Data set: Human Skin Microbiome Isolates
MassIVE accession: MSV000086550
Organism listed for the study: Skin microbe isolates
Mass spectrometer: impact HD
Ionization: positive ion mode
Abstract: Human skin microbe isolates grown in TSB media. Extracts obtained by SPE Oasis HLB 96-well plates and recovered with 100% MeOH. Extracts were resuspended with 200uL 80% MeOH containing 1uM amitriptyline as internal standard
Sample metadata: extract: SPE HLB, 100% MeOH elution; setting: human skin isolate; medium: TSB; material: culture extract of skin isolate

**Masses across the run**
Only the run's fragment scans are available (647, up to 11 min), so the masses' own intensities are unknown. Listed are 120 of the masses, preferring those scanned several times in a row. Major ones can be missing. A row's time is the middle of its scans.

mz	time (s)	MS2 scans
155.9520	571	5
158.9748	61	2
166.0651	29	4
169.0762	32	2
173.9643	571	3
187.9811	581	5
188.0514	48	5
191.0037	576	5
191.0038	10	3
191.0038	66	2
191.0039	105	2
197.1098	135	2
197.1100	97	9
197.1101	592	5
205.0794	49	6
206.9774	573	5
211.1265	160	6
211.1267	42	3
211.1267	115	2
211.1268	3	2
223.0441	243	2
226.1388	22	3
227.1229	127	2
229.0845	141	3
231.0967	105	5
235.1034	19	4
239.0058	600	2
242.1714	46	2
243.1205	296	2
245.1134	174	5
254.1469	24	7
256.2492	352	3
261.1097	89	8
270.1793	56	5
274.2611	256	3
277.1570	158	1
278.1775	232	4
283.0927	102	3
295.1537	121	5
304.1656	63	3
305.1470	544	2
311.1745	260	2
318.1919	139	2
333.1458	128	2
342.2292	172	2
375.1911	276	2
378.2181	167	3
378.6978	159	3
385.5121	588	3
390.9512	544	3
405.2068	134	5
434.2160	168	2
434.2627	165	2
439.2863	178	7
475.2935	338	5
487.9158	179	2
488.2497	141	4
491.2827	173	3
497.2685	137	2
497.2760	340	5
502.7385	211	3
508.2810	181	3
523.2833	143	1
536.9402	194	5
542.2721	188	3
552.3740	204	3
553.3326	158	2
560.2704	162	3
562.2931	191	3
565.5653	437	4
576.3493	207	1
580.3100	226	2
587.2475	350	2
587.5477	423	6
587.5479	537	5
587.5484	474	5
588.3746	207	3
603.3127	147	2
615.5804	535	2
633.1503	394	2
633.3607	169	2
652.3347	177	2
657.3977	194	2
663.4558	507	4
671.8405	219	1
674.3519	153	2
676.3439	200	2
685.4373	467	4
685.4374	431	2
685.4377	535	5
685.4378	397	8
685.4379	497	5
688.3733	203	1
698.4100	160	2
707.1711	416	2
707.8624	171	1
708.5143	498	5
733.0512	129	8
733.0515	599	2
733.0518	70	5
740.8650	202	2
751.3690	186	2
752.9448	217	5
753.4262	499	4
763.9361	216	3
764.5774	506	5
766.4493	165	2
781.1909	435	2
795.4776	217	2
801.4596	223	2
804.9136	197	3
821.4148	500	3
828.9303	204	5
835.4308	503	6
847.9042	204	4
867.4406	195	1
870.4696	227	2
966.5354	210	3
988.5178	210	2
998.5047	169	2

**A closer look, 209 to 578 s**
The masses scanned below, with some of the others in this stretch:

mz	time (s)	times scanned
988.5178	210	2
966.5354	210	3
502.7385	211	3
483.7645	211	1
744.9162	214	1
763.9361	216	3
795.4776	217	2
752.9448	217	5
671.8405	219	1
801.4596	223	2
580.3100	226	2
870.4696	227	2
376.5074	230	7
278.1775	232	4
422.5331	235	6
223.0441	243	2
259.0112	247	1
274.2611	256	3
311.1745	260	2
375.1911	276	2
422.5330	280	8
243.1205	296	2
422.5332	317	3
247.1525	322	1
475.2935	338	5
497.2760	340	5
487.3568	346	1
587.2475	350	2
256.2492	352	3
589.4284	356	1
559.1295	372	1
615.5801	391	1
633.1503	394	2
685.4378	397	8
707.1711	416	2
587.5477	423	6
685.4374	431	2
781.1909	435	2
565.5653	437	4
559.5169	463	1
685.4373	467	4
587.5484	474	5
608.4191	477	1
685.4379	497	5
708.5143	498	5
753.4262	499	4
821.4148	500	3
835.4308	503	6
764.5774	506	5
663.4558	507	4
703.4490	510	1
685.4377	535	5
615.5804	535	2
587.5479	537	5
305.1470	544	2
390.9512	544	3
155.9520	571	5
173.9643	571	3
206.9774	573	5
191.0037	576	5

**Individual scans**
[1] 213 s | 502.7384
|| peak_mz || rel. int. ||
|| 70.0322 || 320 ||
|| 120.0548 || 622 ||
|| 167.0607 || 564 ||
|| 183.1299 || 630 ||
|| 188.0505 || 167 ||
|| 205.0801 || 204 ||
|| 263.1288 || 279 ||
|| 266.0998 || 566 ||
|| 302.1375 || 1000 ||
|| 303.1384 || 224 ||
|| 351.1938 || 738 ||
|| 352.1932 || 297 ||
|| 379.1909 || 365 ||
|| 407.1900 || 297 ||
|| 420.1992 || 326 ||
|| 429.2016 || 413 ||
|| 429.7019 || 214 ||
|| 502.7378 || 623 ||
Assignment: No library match. Formula: undetermined.

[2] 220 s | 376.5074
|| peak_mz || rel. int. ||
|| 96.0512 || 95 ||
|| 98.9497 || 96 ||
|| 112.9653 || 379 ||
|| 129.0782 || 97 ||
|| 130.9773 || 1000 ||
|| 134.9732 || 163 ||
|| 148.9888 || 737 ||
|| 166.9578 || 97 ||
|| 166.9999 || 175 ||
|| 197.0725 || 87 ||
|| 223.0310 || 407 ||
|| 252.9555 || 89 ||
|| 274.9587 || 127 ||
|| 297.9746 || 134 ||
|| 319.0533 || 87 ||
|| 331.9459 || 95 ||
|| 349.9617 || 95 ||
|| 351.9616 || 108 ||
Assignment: Reads as inorganic or metal-containing ion.

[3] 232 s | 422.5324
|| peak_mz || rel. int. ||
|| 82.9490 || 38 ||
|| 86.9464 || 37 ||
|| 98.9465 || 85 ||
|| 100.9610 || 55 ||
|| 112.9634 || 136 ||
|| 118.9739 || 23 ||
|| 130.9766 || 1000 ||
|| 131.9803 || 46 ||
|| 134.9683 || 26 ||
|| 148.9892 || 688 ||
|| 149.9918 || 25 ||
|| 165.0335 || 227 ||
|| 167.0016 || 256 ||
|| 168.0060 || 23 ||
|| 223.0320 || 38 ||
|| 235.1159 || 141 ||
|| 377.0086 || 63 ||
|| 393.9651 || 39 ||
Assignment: Reads as inorganic or metal-containing ion.

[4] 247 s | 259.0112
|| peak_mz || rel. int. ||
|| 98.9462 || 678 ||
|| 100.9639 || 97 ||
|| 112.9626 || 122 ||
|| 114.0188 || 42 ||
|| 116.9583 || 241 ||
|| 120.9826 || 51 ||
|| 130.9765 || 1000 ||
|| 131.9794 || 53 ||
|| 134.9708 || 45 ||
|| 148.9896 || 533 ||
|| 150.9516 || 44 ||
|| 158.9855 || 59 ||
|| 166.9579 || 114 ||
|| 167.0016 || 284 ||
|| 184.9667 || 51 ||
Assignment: Reads as inorganic or metal-containing ion. This scan alone may not settle the call.

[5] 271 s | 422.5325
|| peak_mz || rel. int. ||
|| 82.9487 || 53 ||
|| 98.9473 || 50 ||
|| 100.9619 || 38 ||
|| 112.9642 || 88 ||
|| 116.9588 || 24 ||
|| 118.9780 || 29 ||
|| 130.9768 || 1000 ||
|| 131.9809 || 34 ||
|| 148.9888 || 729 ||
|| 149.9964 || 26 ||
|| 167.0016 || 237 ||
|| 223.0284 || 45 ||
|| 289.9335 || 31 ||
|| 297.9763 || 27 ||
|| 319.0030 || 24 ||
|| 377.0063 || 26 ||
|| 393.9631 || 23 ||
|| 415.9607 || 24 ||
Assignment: Reads as inorganic or metal-containing ion.

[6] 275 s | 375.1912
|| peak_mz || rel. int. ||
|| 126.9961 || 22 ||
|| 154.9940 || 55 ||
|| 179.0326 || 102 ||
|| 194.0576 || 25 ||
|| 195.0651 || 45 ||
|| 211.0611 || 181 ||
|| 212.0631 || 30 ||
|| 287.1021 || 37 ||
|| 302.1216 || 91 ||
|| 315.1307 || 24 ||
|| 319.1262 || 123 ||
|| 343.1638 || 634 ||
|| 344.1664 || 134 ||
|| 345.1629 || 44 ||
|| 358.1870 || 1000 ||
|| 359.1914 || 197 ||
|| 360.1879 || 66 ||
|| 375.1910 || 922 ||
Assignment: Tentative composition C20H27N2O5+. Another ion of the same compound would help confirm this.

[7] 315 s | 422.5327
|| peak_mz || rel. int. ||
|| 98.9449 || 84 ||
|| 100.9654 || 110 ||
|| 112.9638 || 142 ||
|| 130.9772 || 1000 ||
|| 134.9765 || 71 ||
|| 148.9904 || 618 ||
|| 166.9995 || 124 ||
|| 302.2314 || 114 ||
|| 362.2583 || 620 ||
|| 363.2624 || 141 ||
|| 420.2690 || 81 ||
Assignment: Reads as inorganic or metal-containing ion. This scan alone may not settle the call.

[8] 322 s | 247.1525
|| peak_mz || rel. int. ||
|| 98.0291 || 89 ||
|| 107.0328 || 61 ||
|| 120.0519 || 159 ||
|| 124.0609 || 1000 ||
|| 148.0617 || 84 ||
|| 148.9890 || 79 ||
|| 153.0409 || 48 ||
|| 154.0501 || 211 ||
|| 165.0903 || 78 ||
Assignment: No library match. Formula: undetermined.

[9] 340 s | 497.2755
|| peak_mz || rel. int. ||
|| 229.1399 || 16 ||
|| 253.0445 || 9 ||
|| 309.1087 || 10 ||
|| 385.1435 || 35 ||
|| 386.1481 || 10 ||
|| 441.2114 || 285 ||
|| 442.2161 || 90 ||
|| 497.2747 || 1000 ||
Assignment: Tentative composition C26H34N8NaO+. This scan alone may not settle the call.
Annotated peaks:
  m/z 441.2114 C22H26N8NaO+ (C4H8 lost)
  m/z 497.2747 C26H34N8NaO+ (precursor)

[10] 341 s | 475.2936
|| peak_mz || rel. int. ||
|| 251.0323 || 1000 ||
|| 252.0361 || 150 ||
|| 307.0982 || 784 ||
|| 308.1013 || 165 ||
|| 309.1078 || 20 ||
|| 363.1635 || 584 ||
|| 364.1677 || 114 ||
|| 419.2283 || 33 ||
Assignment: Tentative composition C26H35N8O+. Another ion of the same compound would help confirm this. Much of the strong signal is not assigned to this ion.

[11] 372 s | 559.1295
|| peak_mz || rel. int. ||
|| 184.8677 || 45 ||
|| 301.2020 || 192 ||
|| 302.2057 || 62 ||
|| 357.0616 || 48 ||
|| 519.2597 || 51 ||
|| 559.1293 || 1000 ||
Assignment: Tentative composition C26H25ClN6NaO3S+. This scan alone may not settle the call.

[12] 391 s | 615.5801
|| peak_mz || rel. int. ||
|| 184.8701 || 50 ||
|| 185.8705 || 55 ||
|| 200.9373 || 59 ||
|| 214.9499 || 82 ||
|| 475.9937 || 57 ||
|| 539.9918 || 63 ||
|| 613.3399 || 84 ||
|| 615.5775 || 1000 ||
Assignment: Reads as inorganic or metal-containing ion. This scan alone may not settle the call.

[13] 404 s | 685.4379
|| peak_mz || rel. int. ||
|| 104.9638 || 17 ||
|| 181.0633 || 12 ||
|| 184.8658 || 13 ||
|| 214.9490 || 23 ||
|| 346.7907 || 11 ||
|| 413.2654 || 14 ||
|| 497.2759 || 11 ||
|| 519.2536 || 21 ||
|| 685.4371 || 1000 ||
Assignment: Tentative composition C42H63NaO4P+. This scan alone may not settle the call.

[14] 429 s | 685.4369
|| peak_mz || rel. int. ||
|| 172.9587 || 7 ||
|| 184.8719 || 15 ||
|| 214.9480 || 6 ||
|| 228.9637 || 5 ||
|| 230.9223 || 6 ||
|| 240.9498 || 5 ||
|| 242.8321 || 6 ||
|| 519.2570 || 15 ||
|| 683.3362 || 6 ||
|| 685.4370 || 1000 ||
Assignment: Composition C42H63NaO4P+; not identified further. Another ion of the same compound would help confirm this.

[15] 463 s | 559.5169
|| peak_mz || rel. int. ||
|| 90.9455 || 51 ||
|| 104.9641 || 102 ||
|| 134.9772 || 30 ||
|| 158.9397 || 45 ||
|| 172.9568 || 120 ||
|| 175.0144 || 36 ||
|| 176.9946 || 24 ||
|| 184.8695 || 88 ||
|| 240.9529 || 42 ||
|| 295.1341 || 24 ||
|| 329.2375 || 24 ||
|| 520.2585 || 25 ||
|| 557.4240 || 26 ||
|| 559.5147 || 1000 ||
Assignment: Reads as inorganic or metal-containing ion.

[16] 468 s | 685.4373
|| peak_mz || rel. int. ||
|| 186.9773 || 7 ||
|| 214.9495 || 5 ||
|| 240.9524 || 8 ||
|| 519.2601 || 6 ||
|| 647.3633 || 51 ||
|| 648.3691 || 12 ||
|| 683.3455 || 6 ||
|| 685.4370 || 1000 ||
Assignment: Composition C42H63NaO4P+; not identified further. Another ion of the same compound would help confirm this.

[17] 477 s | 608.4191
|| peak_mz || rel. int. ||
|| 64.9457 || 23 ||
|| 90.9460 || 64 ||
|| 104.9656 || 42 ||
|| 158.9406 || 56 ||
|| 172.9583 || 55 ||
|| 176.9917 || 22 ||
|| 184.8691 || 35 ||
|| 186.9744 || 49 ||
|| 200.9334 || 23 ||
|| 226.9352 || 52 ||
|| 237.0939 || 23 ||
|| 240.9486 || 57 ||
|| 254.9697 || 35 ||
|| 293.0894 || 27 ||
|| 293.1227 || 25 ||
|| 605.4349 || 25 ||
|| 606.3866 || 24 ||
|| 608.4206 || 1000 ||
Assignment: Tentative composition C31H64NO6P2+. This scan alone may not settle the call.

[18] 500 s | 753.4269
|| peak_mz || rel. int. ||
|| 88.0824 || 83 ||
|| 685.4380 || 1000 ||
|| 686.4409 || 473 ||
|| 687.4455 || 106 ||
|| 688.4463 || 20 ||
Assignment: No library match. Candidate ion formulas, none certain: C40H67O9P2+, score 0.17.

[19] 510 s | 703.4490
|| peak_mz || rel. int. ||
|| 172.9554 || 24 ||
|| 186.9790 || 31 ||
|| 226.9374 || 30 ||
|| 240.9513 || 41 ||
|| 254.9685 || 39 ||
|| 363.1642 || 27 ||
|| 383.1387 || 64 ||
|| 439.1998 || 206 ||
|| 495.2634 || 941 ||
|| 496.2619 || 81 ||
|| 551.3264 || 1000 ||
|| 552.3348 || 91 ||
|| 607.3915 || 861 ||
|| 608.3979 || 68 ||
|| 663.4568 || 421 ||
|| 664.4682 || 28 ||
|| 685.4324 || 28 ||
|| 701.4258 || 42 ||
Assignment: Tentative composition C42H65NaO5P+.
Annotated peaks:
  m/z 383.1387 C20H25NaO4P+
  m/z 439.1998 C24H33NaO4P+
  m/z 495.2634 C28H41NaO4P+
  m/z 551.3264 C32H49NaO4P+
  m/z 607.3915 C38H56O4P+ (C4H9NaO lost)

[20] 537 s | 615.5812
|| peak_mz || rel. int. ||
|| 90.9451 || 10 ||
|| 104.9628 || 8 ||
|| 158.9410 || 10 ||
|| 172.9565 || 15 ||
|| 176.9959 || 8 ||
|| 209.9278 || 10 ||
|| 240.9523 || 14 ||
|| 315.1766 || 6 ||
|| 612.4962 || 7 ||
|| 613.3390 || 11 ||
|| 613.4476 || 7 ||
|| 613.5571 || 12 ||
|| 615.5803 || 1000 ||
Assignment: Reads as inorganic or metal-containing ion.

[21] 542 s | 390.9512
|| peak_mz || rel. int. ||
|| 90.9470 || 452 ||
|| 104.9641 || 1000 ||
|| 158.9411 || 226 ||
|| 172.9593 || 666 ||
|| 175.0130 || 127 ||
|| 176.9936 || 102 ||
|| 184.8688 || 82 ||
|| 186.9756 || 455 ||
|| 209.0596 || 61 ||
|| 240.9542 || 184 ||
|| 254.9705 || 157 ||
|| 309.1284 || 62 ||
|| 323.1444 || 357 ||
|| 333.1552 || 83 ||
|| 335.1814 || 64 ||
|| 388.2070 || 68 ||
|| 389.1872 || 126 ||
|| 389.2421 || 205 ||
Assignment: Reads as inorganic or metal-containing ion.

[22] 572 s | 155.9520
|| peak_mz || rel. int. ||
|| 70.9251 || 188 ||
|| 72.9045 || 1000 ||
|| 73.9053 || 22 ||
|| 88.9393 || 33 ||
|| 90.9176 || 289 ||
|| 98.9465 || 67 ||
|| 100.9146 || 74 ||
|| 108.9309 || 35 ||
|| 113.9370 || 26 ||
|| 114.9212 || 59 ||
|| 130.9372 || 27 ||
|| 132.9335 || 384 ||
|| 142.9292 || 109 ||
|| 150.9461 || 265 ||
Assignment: Reads as inorganic or metal-containing ion.

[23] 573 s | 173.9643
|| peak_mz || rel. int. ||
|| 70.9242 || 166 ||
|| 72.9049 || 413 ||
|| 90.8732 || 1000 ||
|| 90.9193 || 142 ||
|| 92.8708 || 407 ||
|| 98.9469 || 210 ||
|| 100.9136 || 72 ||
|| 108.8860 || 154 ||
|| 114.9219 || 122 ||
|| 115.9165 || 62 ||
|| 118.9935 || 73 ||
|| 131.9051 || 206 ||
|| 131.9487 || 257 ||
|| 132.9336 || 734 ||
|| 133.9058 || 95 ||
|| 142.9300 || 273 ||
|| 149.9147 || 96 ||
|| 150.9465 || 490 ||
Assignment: Reads as inorganic or metal-containing ion.

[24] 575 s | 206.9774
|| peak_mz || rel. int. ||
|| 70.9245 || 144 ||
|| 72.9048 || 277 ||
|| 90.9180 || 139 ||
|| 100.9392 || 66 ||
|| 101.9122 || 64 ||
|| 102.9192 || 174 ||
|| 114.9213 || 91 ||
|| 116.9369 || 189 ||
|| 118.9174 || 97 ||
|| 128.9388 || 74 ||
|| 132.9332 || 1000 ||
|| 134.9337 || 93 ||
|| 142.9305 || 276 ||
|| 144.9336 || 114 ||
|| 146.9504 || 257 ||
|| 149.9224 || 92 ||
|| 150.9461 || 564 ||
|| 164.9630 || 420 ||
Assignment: Reads as inorganic or metal-containing ion.

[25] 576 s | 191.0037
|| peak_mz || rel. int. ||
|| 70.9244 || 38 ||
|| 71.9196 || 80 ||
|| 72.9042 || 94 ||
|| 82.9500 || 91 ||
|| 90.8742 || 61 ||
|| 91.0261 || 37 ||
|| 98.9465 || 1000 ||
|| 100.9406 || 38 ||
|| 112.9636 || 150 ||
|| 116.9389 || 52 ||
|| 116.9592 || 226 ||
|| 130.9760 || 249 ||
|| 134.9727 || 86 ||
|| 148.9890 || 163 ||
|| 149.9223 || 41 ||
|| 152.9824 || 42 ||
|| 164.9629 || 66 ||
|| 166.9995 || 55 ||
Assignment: Reads as inorganic or metal-containing ion.

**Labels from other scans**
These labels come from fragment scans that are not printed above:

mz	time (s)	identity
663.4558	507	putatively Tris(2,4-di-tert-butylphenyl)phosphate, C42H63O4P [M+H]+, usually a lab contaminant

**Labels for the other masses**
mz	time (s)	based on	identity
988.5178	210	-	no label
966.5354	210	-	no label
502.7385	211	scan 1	no label
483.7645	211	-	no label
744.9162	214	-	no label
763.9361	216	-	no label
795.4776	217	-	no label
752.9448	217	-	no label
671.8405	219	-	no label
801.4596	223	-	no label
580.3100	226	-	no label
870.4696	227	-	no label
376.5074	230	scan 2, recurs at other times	probably an inorganic or metal-containing ion (perhaps background, or a peak's tail)
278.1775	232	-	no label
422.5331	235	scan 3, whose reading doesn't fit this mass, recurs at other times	no label (perhaps background, or a peak's tail)
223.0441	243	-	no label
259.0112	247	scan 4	probably an inorganic or metal-containing ion
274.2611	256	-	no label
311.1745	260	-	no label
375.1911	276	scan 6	tentatively C20H27N2O5+
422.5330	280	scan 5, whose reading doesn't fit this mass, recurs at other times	no label (perhaps background, or a peak's tail)
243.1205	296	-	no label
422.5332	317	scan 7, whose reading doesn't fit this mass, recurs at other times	no label (perhaps background, or a peak's tail)
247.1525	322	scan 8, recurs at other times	no label (perhaps background, or a peak's tail)
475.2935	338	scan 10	tentatively C26H35N8O+ (the spectrum may be mixed)
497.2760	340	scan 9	tentatively C26H34N8NaO+
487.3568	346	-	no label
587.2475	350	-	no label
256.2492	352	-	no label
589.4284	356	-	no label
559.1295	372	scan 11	tentatively C26H25ClN6NaO3S+
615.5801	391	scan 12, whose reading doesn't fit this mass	no label
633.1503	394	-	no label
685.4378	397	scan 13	tentatively C42H63NaO4P+
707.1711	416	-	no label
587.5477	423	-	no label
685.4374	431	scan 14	probably C42H63NaO4P+
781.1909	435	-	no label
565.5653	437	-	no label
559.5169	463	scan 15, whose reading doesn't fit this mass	no label
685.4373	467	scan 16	probably C42H63NaO4P+
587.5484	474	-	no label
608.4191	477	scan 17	tentatively C31H64NO6P2+
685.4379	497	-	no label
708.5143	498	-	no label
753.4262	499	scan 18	no label
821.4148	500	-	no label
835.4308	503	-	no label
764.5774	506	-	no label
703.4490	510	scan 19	tentatively C42H65NaO5P+
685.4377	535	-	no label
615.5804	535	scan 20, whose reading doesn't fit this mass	no label
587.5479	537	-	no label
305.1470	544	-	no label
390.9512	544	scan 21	probably an inorganic or metal-containing ion
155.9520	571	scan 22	probably an inorganic or metal-containing ion
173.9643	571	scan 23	probably an inorganic or metal-containing ion
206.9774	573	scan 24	probably an inorganic or metal-containing ion
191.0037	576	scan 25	probably an inorganic or metal-containing ion